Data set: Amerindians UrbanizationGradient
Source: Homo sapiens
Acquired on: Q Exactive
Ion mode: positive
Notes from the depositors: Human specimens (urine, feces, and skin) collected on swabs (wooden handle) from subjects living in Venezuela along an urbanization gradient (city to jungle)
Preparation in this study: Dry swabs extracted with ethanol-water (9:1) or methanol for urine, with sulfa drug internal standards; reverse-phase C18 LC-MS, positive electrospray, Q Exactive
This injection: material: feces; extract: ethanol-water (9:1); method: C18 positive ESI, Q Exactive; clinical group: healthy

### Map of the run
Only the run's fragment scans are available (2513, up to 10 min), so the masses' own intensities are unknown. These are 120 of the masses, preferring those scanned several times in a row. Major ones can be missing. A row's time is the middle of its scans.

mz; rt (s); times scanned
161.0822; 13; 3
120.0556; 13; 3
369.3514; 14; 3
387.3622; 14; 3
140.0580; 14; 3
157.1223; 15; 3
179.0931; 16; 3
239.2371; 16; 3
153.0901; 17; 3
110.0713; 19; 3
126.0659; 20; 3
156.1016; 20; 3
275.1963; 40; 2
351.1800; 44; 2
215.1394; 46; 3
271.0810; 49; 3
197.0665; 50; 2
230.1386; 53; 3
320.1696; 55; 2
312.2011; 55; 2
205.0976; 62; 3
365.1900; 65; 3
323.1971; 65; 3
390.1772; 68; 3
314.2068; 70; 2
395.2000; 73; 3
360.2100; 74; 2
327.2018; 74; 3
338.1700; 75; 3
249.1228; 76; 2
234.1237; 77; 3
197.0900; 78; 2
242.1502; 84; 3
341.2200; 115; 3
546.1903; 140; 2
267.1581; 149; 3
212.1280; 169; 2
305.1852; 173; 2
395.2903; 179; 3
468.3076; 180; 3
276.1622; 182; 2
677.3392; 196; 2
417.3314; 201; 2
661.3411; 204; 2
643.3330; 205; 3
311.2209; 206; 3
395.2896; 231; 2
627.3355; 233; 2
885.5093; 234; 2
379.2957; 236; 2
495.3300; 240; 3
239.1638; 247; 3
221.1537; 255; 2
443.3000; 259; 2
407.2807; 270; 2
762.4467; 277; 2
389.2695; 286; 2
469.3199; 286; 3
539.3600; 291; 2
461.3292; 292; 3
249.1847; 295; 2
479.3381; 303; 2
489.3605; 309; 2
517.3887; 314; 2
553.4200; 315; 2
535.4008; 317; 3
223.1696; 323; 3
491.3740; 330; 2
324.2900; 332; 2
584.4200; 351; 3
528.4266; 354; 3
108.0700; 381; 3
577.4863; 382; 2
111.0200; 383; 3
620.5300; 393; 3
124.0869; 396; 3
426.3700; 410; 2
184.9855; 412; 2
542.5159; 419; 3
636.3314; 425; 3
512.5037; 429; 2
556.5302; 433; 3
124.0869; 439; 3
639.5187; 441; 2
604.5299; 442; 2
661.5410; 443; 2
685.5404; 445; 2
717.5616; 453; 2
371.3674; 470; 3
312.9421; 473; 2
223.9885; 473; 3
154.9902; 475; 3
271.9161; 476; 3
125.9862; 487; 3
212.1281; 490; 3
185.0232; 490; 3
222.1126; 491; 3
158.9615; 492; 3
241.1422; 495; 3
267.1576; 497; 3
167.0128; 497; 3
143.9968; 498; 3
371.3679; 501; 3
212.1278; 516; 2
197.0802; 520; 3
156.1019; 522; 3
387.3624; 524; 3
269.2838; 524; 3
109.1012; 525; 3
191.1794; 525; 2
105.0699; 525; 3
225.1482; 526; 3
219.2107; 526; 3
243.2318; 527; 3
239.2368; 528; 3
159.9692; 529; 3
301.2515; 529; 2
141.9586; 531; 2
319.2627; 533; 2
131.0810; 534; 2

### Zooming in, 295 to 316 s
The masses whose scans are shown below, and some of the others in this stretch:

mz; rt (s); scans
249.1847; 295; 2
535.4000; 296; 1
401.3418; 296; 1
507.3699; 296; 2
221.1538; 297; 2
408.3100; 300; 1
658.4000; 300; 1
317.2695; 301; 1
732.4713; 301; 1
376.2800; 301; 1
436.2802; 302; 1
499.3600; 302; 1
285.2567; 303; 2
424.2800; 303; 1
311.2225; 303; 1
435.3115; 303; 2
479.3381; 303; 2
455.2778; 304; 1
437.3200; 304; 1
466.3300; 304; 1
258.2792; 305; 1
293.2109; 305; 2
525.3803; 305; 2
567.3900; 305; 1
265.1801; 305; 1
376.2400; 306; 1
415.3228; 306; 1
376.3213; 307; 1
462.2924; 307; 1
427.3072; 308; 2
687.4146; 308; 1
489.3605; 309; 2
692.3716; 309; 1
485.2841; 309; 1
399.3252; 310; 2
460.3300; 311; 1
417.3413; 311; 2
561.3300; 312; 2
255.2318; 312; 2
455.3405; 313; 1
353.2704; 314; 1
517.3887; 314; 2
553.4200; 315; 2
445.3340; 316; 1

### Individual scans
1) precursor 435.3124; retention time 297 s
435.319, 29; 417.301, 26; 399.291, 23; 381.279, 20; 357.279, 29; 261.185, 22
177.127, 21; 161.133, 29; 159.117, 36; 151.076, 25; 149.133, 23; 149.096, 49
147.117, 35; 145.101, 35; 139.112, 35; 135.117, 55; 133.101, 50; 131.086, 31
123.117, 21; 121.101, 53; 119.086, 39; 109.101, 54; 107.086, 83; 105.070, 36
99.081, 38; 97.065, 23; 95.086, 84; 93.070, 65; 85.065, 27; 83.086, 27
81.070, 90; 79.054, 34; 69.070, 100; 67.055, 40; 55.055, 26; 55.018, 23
Ion formula C26H43O5+; adduct and structure open. Confidence 0.92.
Peaks: m/z 55.018 C3H3O+; m/z 55.055 C4H7+; m/z 67.055 C5H7+; m/z 69.070 C5H9+; m/z 79.054 C6H7+; m/z 81.070 C6H9+; m/z 83.086 C6H11+; m/z 85.065 C5H9O+; m/z 93.070 C7H9+; m/z 95.086 C7H11+; m/z 97.065 C6H9O+; m/z 99.081 C6H11O+; m/z 105.070 C8H9+; m/z 107.086 C8H11+; m/z 109.101 C8H13+; m/z 119.086 C9H11+; m/z 123.117 C9H15+; m/z 131.086 C10H11+; m/z 135.117 C10H15+; m/z 139.112 C9H15O+; m/z 145.101 C11H13+; m/z 147.117 C11H15+; m/z 149.096 C10H13O+; m/z 149.133 C11H17+; m/z 151.076 C9H11O2+; m/z 159.117 C12H15+; m/z 161.133 C12H17+; m/z 177.127 C12H17O+; m/z 261.185 C17H25O2+; m/z 357.279 C24H37O2+; m/z 381.279 C26H37O2+; m/z 399.291 C26H39O3+; m/z 417.301 C26H41O4+

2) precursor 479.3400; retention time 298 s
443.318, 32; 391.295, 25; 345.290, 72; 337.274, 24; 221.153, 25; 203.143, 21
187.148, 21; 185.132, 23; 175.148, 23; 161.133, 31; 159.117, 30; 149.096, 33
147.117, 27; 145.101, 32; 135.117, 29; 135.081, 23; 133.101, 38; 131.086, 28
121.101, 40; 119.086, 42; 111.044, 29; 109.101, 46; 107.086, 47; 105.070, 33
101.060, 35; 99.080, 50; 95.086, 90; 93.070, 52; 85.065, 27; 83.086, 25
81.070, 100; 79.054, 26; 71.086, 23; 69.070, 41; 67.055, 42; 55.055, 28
C28H47O6+; most likely C28H46O6 as [M+H]+. No structure assigned. Confidence 0.81.
Peaks: m/z 55.055 C4H7+; m/z 67.055 C5H7+; m/z 69.070 C5H9+; m/z 71.086 C5H11+; m/z 79.054 C6H7+; m/z 81.070 C6H9+; m/z 83.086 C6H11+; m/z 85.065 C5H9O+; m/z 93.070 C7H9+; m/z 95.086 C7H11+; m/z 99.080 C6H11O+; m/z 101.060 C5H9O2+; m/z 105.070 C8H9+; m/z 107.086 C8H11+; m/z 109.101 C8H13+; m/z 111.044 C6H7O2+; m/z 119.086 C9H11+; m/z 131.086 C10H11+; m/z 135.081 C9H11O+; m/z 135.117 C10H15+; m/z 145.101 C11H13+; m/z 147.117 C11H15+; m/z 149.096 C10H13O+; m/z 159.117 C12H15+; m/z 161.133 C12H17+; m/z 175.148 C13H19+; m/z 185.132 C14H17+; m/z 187.148 C14H19+; m/z 203.143 C14H19O+; m/z 221.153 C14H21O2+; m/z 337.274 C21H37O3+; m/z 443.318 C28H43O4+

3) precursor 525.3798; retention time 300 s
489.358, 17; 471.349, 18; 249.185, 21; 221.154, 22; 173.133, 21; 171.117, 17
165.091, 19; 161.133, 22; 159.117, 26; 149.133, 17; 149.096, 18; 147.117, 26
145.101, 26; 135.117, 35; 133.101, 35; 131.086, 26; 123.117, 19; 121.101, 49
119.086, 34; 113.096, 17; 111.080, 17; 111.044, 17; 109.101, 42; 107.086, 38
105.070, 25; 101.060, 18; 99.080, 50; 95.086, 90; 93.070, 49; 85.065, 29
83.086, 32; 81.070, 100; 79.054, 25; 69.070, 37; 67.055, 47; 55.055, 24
Ion formula probably C30H53O7+. Confidence 0.74.
Structure candidates for C30H52O7 [M+H]+, most likely first: Cubensic acid, CCC(C)CC(C=C(C)C(O)C(C)C=CC(O)C(C)C=CC(O)C(C)C=C(C)C(O)C(C)C(=O)O)CO: 0.10; something else: 0.90
Peaks: m/z 55.055 C4H7+; m/z 67.055 C5H7+; m/z 69.070 C5H9+; m/z 79.054 C6H7+; m/z 81.070 C6H9+; m/z 83.086 C6H11+; m/z 85.065 C5H9O+; m/z 93.070 C7H9+; m/z 95.086 C7H11+; m/z 99.080 C6H11O+; m/z 101.060 C5H9O2+; m/z 105.070 C8H9+; m/z 107.086 C8H11+; m/z 109.101 C8H13+; m/z 111.044 C6H7O2+; m/z 111.080 C7H11O+; m/z 113.096 C7H13O+; m/z 119.086 C9H11+; m/z 123.117 C9H15+; m/z 131.086 C10H11+; m/z 135.117 C10H15+; m/z 145.101 C11H13+; m/z 147.117 C11H15+; m/z 149.096 C10H13O+; m/z 149.133 C11H17+; m/z 159.117 C12H15+; m/z 161.133 C12H17+; m/z 165.091 C10H13O2+; m/z 171.117 C13H15+; m/z 173.133 C13H17+; m/z 221.154 C14H21O2+; m/z 249.185 C16H25O2+; m/z 471.349 C30H47O4+; m/z 489.358 C30H49O5+

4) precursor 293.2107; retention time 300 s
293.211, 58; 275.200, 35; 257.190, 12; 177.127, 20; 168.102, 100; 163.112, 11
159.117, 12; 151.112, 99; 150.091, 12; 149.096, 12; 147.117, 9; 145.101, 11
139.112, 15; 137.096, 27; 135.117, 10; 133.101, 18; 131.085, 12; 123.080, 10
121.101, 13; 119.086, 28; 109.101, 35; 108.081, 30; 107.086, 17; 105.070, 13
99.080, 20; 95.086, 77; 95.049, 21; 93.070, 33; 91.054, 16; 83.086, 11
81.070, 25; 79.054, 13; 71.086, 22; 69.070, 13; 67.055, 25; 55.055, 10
Ion formula C18H29O3+; adduct and structure open. Confidence 1.00. Class: Fatty Acyls.
Peaks: m/z 55.055 C4H7+; m/z 67.055 C5H7+; m/z 69.070 C5H9+; m/z 71.086 C5H11+; m/z 79.054 C6H7+; m/z 81.070 C6H9+; m/z 83.086 C6H11+; m/z 91.054 C7H7+; m/z 93.070 C7H9+; m/z 95.049 C6H7O+; m/z 95.086 C7H11+; m/z 99.080 C6H11O+; m/z 105.070 C8H9+; m/z 107.086 C8H11+; m/z 109.101 C8H13+; m/z 119.086 C9H11+; m/z 123.080 C8H11O+; m/z 131.085 C10H11+; m/z 135.117 C10H15+; m/z 137.096 C9H13O+; m/z 139.112 C9H15O+; m/z 145.101 C11H13+; m/z 147.117 C11H15+; m/z 149.096 C10H13O+; m/z 151.112 C10H15O+; m/z 159.117 C12H15+; m/z 163.112 C11H15O+; m/z 177.127 C12H17O+; m/z 257.190 C18H25O+; m/z 275.200 C18H27O2+; m/z 293.211 C18H29O3+ (precursor)

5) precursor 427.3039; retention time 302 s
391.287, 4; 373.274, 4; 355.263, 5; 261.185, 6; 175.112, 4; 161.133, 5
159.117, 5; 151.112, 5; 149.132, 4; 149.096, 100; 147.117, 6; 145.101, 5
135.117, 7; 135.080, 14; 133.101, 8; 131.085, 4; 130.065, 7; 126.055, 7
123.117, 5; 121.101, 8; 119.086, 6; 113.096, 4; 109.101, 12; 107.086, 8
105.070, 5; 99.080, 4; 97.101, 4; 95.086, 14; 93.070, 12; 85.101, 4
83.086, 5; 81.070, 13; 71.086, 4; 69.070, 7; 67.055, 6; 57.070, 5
Low-mass fragments fit 161.133 C12H17+, 147.117 C11H15+, 145.101 C11H13+, 135.117 C10H15+, 130.065 C9H8N+, 123.117 C9H15+, 119.086 C9H11+, 109.101 C8H13+, 107.086 C8H11+, 95.086 C7H11+, 93.070 C7H9+, 83.086 C6H11+, 81.070 C6H9+, 69.070 C5H9+, 67.055 C5H7+, 57.070 C4H9+. Formula: undetermined. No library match.

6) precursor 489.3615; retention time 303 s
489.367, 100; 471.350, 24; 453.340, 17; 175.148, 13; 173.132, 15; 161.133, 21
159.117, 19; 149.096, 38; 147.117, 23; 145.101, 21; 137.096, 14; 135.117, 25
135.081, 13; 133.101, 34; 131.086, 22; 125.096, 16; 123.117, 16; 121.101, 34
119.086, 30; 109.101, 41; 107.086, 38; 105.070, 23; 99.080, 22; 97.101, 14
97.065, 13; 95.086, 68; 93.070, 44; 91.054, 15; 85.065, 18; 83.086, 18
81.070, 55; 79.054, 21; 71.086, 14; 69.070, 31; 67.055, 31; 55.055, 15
Mass differences fit H2O to 471.350, 2 H2O to 453.340. Low-mass fragments fit 173.132 C13H17+, 161.133 C12H17+, 159.117 C12H15+, 147.117 C11H15+, 145.101 C11H13+, 135.117 C10H15+, 131.086 C10H11+, 123.117 C9H15+, 119.086 C9H11+, 109.101 C8H13+, 107.086 C8H11+, 105.070 C8H9+, 97.101 C7H13+, 95.086 C7H11+, 93.070 C7H9+, 91.054 C7H7+, 83.086 C6H11+, 81.070 C6H9+, 79.054 C6H7+, 71.086 C5H11+, 69.070 C5H9+, 67.055 C5H7+, 55.055 C4H7+. Possible markers: 91.054 (benzyl or tropylium). Candidate ion formulas, none certain: C27H53O5S+ 0.25. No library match.

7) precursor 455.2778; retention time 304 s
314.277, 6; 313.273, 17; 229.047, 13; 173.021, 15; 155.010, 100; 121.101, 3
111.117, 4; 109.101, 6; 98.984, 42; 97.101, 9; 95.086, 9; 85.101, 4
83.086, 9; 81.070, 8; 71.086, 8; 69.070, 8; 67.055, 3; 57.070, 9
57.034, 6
C21H44O8P+; most likely C21H43O8P as [M+H]+. No structure assigned. Confidence 0.95.
Peaks: m/z 57.034 C3H5O+; m/z 57.070 C4H9+; m/z 69.070 C5H9+; m/z 71.086 C5H11+; m/z 81.070 C6H9+; m/z 83.086 C6H11+; m/z 85.101 C6H13+; m/z 95.086 C7H11+; m/z 97.101 C7H13+; m/z 98.984 H4O4P+; m/z 109.101 C8H13+; m/z 111.117 C8H15+; m/z 155.010 C3H8O5P+; m/z 173.021 C3H10O6P+; m/z 229.047 C6H14O7P+; m/z 313.273 C19H37O3+

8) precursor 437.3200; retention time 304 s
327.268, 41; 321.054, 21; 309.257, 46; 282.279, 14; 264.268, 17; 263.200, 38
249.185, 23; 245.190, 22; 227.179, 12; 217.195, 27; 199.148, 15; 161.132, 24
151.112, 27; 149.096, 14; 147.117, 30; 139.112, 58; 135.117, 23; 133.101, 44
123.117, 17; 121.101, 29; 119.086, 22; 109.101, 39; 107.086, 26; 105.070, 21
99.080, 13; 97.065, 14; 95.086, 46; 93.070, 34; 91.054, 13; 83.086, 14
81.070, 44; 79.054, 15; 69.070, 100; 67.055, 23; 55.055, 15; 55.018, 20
Low-mass fragments fit 161.132 C12H17+, 147.117 C11H15+, 135.117 C10H15+, 123.117 C9H15+, 119.086 C9H11+, 109.101 C8H13+, 107.086 C8H11+, 105.070 C8H9+, 95.086 C7H11+, 93.070 C7H9+, 91.054 C7H7+, 83.086 C6H11+, 81.070 C6H9+, 79.054 C6H7+, 69.070 C5H9+, 67.055 C5H7+, 55.055 C4H7+, 55.018 C3H3O+. Candidate ion formulas, none certain: C25H45N2O2S+ 0.18. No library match.

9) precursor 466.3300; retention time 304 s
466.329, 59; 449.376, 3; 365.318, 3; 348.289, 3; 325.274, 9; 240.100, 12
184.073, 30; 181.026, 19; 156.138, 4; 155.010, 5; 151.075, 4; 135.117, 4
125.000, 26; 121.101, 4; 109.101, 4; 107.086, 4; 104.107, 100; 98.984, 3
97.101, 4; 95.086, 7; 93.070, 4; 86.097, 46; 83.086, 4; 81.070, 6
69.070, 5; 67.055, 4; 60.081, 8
Lipid LPC O-15:1 (C23H48NO6P, [M+H]+); chains and positions are not fixed. Confidence 0.94.
Peaks: m/z 60.081 C3H10N+; m/z 69.070 C5H9+; m/z 81.070 C6H9+; m/z 86.097 C5H12N+; m/z 93.070 C7H9+; m/z 95.086 C7H11+; m/z 104.107 C5H14NO+; m/z 109.101 C8H13+; m/z 125.000 C2H6O4P+; m/z 155.010 C3H8O5P+; m/z 181.026 C5H10O5P+; m/z 184.073 C5H15NO4P+; m/z 240.100 C8H19NO5P+; m/z 325.274 C20H37O3+; m/z 466.329 C23H49NO6P+ (precursor)

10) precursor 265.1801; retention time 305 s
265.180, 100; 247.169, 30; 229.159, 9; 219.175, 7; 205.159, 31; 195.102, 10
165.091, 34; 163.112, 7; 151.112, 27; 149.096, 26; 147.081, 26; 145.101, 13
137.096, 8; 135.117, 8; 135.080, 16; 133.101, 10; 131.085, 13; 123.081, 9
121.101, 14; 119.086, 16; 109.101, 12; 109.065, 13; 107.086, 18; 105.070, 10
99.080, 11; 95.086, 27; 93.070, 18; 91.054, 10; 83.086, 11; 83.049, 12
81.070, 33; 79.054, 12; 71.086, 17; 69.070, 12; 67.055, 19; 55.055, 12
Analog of FA 18:3;O; mass difference -30.0470, -C2H6. 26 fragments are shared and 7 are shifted. Ion C16H25O3+, neutral C16H24O3. The scaffold is a hypothesis.
Peaks: m/z 55.055 C4H7+; m/z 67.055 C5H7+; m/z 69.070 C5H9+; m/z 71.086 C5H11+; m/z 79.054 C6H7+; m/z 81.070 C6H9+; m/z 83.049 C5H7O+; m/z 83.086 C6H11+; m/z 91.054 C7H7+; m/z 93.070 C7H9+; m/z 95.086 C7H11+; m/z 99.080 C6H11O+; m/z 105.070 C8H9+; m/z 107.086 C8H11+; m/z 109.065 C7H9O+; m/z 109.101 C8H13+; m/z 119.086 C9H11+; m/z 123.081 C8H11O+; m/z 131.085 C10H11+; m/z 135.080 C9H11O+; m/z 135.117 C10H15+; m/z 145.101 C11H13+; m/z 149.096 C10H13O+; m/z 151.112 C10H15O+; m/z 219.175 C15H23O+; m/z 229.159 C16H21O+; m/z 247.169 C16H23O2+; m/z 265.180 C16H25O3+ (precursor)

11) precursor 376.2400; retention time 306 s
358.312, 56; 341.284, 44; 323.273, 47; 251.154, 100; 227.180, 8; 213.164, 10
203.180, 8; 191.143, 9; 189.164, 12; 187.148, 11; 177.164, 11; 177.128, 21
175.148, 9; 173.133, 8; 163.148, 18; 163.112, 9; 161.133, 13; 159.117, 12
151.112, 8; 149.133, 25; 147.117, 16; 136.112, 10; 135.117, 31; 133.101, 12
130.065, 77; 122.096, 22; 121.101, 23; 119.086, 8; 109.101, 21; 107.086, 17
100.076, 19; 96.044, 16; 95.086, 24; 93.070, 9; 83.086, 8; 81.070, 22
Low-mass fragments fit 173.133 C13H17+, 163.148 C12H19+, 161.133 C12H17+, 159.117 C12H15+, 149.133 C11H17+, 147.117 C11H15+, 136.112 C9H14N+, 135.117 C10H15+, 130.065 C9H8N+, 122.096 C8H12N+, 119.086 C9H11+, 109.101 C8H13+, 107.086 C8H11+, 95.086 C7H11+, 93.070 C7H9+, 83.086 C6H11+, 81.070 C6H9+. Possible markers: 130.065 (indole methylene). Formula: undetermined. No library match.

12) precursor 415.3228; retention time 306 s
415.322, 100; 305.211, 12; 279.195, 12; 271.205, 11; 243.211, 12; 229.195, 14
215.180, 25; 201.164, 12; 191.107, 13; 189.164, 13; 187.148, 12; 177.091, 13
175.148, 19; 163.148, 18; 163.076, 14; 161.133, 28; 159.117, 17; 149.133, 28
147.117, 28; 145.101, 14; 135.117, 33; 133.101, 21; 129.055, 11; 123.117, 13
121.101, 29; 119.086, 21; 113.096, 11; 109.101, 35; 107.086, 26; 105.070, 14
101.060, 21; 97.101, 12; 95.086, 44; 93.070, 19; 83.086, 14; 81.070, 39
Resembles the [M+H-2H2O]+ spectrum of ChenoDeoxyCholic acid (CC(CCC(=O)O)C1CCC2C3C(O)CC4CC(O)CCC4(C)C3CCC12C, m/z 357.2788); the precursor differs by +C3H6O. (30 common, 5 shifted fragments) That gives C27H43O3+. The scaffold is a hypothesis.
Peaks: m/z 81.070 C6H9+; m/z 83.086 C6H11+; m/z 93.070 C7H9+; m/z 95.086 C7H11+; m/z 101.060 C5H9O2+; m/z 105.070 C8H9+; m/z 107.086 C8H11+; m/z 109.101 C8H13+; m/z 113.096 C7H13O+; m/z 119.086 C9H11+; m/z 123.117 C9H15+; m/z 135.117 C10H15+; m/z 145.101 C11H13+; m/z 147.117 C11H15+; m/z 149.133 C11H17+; m/z 159.117 C12H15+; m/z 161.133 C12H17+; m/z 163.148 C12H19+; m/z 175.148 C13H19+; m/z 187.148 C14H19+; m/z 189.164 C14H21+; m/z 201.164 C15H21+; m/z 215.180 C16H23+; m/z 229.195 C17H25+; m/z 243.211 C18H27+; m/z 279.195 C17H27O3+; m/z 305.211 C19H29O3+; m/z 415.322 C27H43O3+ (precursor)

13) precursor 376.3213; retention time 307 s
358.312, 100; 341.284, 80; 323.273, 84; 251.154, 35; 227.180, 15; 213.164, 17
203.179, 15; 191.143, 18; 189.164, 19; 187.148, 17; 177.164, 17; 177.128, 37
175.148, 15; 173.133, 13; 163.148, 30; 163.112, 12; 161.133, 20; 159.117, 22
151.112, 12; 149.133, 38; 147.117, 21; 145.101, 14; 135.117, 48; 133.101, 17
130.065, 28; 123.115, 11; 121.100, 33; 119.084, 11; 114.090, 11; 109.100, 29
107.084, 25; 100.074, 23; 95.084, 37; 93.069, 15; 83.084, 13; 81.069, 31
Tentatively CC(CCC(N)=O)C1CCC2C3CCC4CC(O)CCC4(C)C3CCC12C or a related isomer (C24H41NO2, [M+H]+). Confidence 0.52. Class: Steroids and steroid derivatives.
Structure candidates for C24H41NO2 [M+H]+, most likely first: CC(CCC(N)=O)C1CCC2C3CCC4CC(O)CCC4(C)C3CCC12C: 0.36; CC(CCC(N)=O)C1CCC2C3C(O)CC4CCCCC4(C)C3CCC12C: 0.13; something else: 0.51
Peaks: m/z 130.065 C9H8N+; m/z 135.117 C10H15+; m/z 145.101 C11H13+; m/z 147.117 C11H15+; m/z 149.133 C11H17+; m/z 151.112 C10H15O+; m/z 159.117 C12H15+; m/z 161.133 C12H17+; m/z 163.112 C11H15O+; m/z 163.148 C12H19+; m/z 173.133 C13H17+; m/z 175.148 C13H19+; m/z 177.128 C12H17O+; m/z 177.164 C13H21+; m/z 187.148 C14H19+; m/z 189.164 C14H21+; m/z 191.143 C13H19O+; m/z 203.179 C15H23+; m/z 323.273 C24H35+; m/z 341.284 C24H37O+; m/z 358.312 C24H40NO+

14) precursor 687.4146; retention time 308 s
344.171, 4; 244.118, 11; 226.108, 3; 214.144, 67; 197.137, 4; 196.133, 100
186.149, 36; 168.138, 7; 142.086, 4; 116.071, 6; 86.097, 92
C33H59N4O11+; most likely C33H55N3O11 as [M+NH4]+. No structure assigned. Confidence 0.93. Class: Peptidomimetics.
Structure candidates for C33H55N3O11 [M+NH4]+, most likely first: CC(C)C1OC(=O)C(C(C)C)N(C)C(=O)C(C(C)C)OC(=O)C(C(C)C(=O)O)N(C)C(=O)C(C(C)C)OC(=O)C(C(C)C)N(C)C1=O (in silico): 0.20; CC(C)C1OC(=O)C(C(C)C)N(C)C(=O)C(C(C)C)OC(=O)C(C(C)C)N(C)C(=O)C(C(C)C(=O)O)OC(=O)C(C(C)C)N(C)C1=O (in silico): 0.03; something else: 0.77
Peaks: m/z 86.097 C5H12N+; m/z 116.071 C5H10NO2+; m/z 168.138 C10H18NO+; m/z 186.149 C10H20NO2+; m/z 196.133 C11H18NO2+; m/z 214.144 C11H20NO3+; m/z 244.118 C11H18NO5+; m/z 344.171 C16H26NO7+

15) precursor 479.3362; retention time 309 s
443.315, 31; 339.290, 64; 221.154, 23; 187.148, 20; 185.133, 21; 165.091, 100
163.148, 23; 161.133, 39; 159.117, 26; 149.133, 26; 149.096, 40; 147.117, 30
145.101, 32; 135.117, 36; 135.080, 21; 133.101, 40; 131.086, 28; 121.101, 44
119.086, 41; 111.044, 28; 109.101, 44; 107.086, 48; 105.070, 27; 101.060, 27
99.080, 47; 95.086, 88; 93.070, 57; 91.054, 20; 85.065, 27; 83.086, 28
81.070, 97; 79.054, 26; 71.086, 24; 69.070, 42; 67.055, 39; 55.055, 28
C28H47O6+; most likely C28H46O6 as [M+H]+. No structure assigned. Confidence 0.78.
Peaks: m/z 55.055 C4H7+; m/z 67.055 C5H7+; m/z 69.070 C5H9+; m/z 71.086 C5H11+; m/z 79.054 C6H7+; m/z 81.070 C6H9+; m/z 83.086 C6H11+; m/z 85.065 C5H9O+; m/z 91.054 C7H7+; m/z 93.070 C7H9+; m/z 95.086 C7H11+; m/z 99.080 C6H11O+; m/z 101.060 C5H9O2+; m/z 105.070 C8H9+; m/z 107.086 C8H11+; m/z 109.101 C8H13+; m/z 111.044 C6H7O2+; m/z 119.086 C9H11+; m/z 131.086 C10H11+; m/z 135.080 C9H11O+; m/z 135.117 C10H15+; m/z 145.101 C11H13+; m/z 147.117 C11H15+; m/z 149.096 C10H13O+; m/z 149.133 C11H17+; m/z 159.117 C12H15+; m/z 161.133 C12H17+; m/z 163.148 C12H19+; m/z 165.091 C10H13O2+; m/z 185.133 C14H17+; m/z 187.148 C14H19+; m/z 221.154 C14H21O2+; m/z 339.290 C21H39O3+; m/z 443.315 C28H43O4+

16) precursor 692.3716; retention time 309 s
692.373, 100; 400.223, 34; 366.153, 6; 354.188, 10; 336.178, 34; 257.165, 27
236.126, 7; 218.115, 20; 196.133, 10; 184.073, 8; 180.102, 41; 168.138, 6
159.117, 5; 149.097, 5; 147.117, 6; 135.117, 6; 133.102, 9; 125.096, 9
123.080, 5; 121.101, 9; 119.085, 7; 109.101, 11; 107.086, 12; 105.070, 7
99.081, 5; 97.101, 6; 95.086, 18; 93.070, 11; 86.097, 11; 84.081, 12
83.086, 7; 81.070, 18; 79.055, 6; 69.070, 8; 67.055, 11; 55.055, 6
Appears at about the same time as scan 14, and together they fit one molecule, C33H55N3O11, as [M+NH4]+ there and [M+Na]+ here. That would make the ion C33H55N3NaO11+.
Peaks: m/z 55.055 C4H7+; m/z 67.055 C5H7+; m/z 69.070 C5H9+; m/z 79.055 C6H7+; m/z 81.070 C6H9+; m/z 83.086 C6H11+; m/z 84.081 C5H10N+; m/z 86.097 C5H12N+; m/z 93.070 C7H9+; m/z 95.086 C7H11+; m/z 97.101 C7H13+; m/z 99.081 C6H11O+; m/z 105.070 C8H9+; m/z 107.086 C8H11+; m/z 109.101 C8H13+; m/z 119.085 C9H11+; m/z 123.080 C8H11O+; m/z 125.096 C8H13O+; m/z 135.117 C10H15+; m/z 147.117 C11H15+; m/z 149.097 C10H13O+; m/z 159.117 C12H15+; m/z 168.138 C10H18NO+; m/z 180.102 C10H14NO2+; m/z 196.133 C11H18NO2+; m/z 218.115 C11H17NNaO2+; m/z 236.126 C11H19NNaO3+; m/z 257.165 C16H21N2O+; m/z 692.373 C33H55N3NaO11+ (precursor)

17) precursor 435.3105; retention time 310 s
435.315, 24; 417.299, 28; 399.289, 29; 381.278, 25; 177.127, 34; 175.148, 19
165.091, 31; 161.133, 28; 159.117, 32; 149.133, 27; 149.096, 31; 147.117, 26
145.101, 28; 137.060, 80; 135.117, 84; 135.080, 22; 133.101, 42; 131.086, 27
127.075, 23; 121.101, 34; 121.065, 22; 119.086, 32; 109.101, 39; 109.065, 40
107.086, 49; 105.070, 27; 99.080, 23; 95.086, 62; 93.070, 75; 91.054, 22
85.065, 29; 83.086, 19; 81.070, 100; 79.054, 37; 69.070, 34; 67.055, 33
Ion formula probably C26H43O5+. Confidence 0.78.
Peaks: m/z 67.055 C5H7+; m/z 69.070 C5H9+; m/z 79.054 C6H7+; m/z 81.070 C6H9+; m/z 83.086 C6H11+; m/z 85.065 C5H9O+; m/z 91.054 C7H7+; m/z 93.070 C7H9+; m/z 95.086 C7H11+; m/z 99.080 C6H11O+; m/z 105.070 C8H9+; m/z 107.086 C8H11+; m/z 109.065 C7H9O+; m/z 109.101 C8H13+; m/z 119.086 C9H11+; m/z 121.065 C8H9O+; m/z 127.075 C7H11O2+; m/z 131.086 C10H11+; m/z 135.080 C9H11O+; m/z 135.117 C10H15+; m/z 137.060 C8H9O2+; m/z 145.101 C11H13+; m/z 147.117 C11H15+; m/z 149.096 C10H13O+; m/z 149.133 C11H17+; m/z 159.117 C12H15+; m/z 161.133 C12H17+; m/z 165.091 C10H13O2+; m/z 175.148 C13H19+; m/z 177.127 C12H17O+; m/z 381.278 C26H37O2+; m/z 399.289 C26H39O3+; m/z 417.299 C26H41O4+; m/z 435.315 C26H43O5+ (precursor)

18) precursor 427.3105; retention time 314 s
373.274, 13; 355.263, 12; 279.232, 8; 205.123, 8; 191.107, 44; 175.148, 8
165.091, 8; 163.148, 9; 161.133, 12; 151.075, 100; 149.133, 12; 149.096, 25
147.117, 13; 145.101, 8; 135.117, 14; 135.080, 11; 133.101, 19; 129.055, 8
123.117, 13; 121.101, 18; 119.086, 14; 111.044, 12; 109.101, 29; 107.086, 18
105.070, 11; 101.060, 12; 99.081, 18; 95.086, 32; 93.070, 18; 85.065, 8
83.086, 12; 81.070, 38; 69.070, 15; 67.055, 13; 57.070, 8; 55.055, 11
Low-mass fragments fit 163.148 C12H19+, 161.133 C12H17+, 149.133 C11H17+, 147.117 C11H15+, 145.101 C11H13+, 135.117 C10H15+, 123.117 C9H15+, 119.086 C9H11+, 109.101 C8H13+, 107.086 C8H11+, 105.070 C8H9+, 95.086 C7H11+, 93.070 C7H9+, 83.086 C6H11+, 81.070 C6H9+, 69.070 C5H9+, 67.055 C5H7+, 57.070 C4H9+, 55.055 C4H7+. Candidate ion formulas, none certain: C22H43N4O2S+ 0.12. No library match.

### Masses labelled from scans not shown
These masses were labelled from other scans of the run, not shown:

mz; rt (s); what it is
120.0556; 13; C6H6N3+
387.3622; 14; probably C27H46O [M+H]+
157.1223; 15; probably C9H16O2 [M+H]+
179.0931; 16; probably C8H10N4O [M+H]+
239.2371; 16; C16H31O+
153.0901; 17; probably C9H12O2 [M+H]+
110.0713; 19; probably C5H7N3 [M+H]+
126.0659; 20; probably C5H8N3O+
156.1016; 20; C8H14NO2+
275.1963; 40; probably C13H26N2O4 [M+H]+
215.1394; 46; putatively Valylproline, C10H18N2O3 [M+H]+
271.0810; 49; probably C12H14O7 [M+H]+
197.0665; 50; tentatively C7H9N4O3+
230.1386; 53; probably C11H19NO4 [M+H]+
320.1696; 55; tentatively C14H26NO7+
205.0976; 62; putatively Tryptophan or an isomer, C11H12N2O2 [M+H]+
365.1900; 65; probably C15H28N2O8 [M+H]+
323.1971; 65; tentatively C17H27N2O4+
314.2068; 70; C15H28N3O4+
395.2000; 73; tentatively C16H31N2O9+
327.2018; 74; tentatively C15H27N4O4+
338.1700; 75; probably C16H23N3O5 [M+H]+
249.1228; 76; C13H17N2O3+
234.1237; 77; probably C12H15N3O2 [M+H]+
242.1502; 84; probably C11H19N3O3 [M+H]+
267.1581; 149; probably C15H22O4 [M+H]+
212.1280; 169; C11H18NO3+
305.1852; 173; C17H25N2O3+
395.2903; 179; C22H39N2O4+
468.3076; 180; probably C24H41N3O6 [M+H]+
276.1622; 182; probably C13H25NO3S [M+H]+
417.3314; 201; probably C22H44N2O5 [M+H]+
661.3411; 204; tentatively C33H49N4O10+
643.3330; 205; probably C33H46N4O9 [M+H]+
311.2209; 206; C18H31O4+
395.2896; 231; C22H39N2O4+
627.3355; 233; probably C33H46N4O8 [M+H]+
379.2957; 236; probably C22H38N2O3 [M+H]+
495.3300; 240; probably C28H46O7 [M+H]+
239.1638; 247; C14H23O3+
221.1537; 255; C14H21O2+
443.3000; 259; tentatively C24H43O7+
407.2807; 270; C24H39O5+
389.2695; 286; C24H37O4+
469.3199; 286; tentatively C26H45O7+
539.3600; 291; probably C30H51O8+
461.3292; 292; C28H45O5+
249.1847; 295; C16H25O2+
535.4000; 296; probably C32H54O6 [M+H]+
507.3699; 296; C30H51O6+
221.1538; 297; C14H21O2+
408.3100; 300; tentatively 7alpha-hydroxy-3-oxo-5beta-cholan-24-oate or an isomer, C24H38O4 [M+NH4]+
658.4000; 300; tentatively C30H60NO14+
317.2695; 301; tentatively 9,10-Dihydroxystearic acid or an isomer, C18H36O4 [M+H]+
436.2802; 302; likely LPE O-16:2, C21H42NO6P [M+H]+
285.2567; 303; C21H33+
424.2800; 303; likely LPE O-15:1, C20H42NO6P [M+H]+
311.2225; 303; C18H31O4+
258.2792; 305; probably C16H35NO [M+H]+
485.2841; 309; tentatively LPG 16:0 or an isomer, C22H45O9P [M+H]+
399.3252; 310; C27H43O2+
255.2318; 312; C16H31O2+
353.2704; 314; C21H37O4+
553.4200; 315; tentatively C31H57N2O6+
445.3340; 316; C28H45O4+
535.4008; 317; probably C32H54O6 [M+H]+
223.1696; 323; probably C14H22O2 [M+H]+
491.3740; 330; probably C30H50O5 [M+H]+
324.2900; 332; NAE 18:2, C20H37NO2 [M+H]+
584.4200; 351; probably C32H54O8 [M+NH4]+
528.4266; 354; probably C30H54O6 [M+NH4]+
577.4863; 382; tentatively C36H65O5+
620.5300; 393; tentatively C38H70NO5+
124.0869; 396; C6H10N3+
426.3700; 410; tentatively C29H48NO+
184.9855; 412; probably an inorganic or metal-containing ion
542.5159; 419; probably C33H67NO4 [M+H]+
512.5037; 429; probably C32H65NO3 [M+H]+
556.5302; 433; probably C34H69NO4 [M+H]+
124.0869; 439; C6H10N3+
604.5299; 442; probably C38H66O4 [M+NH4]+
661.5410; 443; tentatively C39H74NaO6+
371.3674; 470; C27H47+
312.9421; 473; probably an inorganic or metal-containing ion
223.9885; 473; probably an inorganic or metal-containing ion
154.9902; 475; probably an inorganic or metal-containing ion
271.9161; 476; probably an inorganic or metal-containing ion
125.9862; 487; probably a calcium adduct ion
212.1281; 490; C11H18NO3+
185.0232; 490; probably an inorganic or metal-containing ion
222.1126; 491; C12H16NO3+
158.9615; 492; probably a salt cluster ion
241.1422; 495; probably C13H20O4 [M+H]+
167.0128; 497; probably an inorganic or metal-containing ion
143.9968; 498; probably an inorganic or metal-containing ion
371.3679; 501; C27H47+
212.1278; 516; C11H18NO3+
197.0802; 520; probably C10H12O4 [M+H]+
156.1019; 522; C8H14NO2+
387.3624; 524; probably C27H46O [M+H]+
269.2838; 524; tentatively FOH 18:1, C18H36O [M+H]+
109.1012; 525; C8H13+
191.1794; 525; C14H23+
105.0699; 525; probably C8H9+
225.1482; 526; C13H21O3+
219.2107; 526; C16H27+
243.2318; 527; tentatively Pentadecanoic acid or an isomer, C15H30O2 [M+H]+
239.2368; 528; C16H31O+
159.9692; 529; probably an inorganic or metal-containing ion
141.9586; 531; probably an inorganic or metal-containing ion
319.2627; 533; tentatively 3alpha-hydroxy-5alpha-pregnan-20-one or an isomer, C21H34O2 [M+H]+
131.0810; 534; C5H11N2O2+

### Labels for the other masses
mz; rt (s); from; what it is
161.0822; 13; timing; probably [M+H-H2O]+ of the molecule that gives 179.0931 (C8H10N4O)
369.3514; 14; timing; probably [M+H-H2O]+ of the molecule that gives 387.3622 (C27H46O)
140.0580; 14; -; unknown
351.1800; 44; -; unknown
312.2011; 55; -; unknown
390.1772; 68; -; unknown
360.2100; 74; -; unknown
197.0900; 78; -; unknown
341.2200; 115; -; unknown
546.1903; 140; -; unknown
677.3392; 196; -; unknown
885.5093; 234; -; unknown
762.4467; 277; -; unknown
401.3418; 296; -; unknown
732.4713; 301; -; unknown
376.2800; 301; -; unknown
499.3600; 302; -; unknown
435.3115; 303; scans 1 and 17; C26H43O5+
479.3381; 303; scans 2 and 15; probably C28H46O6 [M+H]+
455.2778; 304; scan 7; probably C21H43O8P [M+H]+
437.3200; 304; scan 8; unknown
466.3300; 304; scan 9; LPC O-15:1, C23H48NO6P [M+H]+
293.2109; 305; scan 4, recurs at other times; C18H29O3+ (perhaps background, or a peak's tail)
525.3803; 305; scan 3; tentatively C30H53O7+
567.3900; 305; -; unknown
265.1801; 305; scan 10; C16H25O3+
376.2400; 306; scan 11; unknown
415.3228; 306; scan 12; C27H43O3+
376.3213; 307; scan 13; tentatively CC(CCC(N)=O)C1CCC2C3CCC4CC(O)CCC4(C)C3CCC12C or an isomer, C24H41NO2 [M+H]+
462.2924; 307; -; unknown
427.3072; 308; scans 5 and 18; unknown
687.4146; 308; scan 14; probably C33H55N3O11 [M+NH4]+
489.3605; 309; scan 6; unknown
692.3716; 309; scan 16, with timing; probably [M+Na]+ of the molecule that gives 687.4146 (C33H55N3O11)
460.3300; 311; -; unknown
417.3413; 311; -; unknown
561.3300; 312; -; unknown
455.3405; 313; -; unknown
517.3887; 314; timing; probably [M+H-H2O]+ of the molecule that gives 535.4008 (C32H54O6)
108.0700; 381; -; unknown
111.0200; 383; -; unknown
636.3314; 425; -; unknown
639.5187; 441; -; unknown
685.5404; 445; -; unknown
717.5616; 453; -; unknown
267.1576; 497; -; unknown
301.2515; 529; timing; probably [M+H-H2O]+ of the molecule that gives 319.2627 (tentatively 3alpha-hydroxy-5alpha-pregnan-20-one or an isomer)

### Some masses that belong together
- At 14 s, 2 masses probably come from one molecule, C27H46O: 387.3622 [M+H]+ and 369.3514 [M+H-H2O]+.
- At 16 s, 2 masses probably come from one molecule, C8H10N4O: 179.0931 [M+H]+ and 161.0822 [M+H-H2O]+.
- At 308 s, 2 masses probably come from one molecule, C33H55N3O11: 687.4146 [M+NH4]+ and 692.3716 [M+Na]+.
- At 317 s, 2 masses probably come from one molecule, C32H54O6: 535.4008 [M+H]+ and 517.3887 [M+H-H2O]+.
- At 533 s, 2 masses probably come from one molecule, tentatively 3alpha-hydroxy-5alpha-pregnan-20-one or an isomer (C21H34O2): 319.2627 [M+H]+ and 301.2515 [M+H-H2O]+.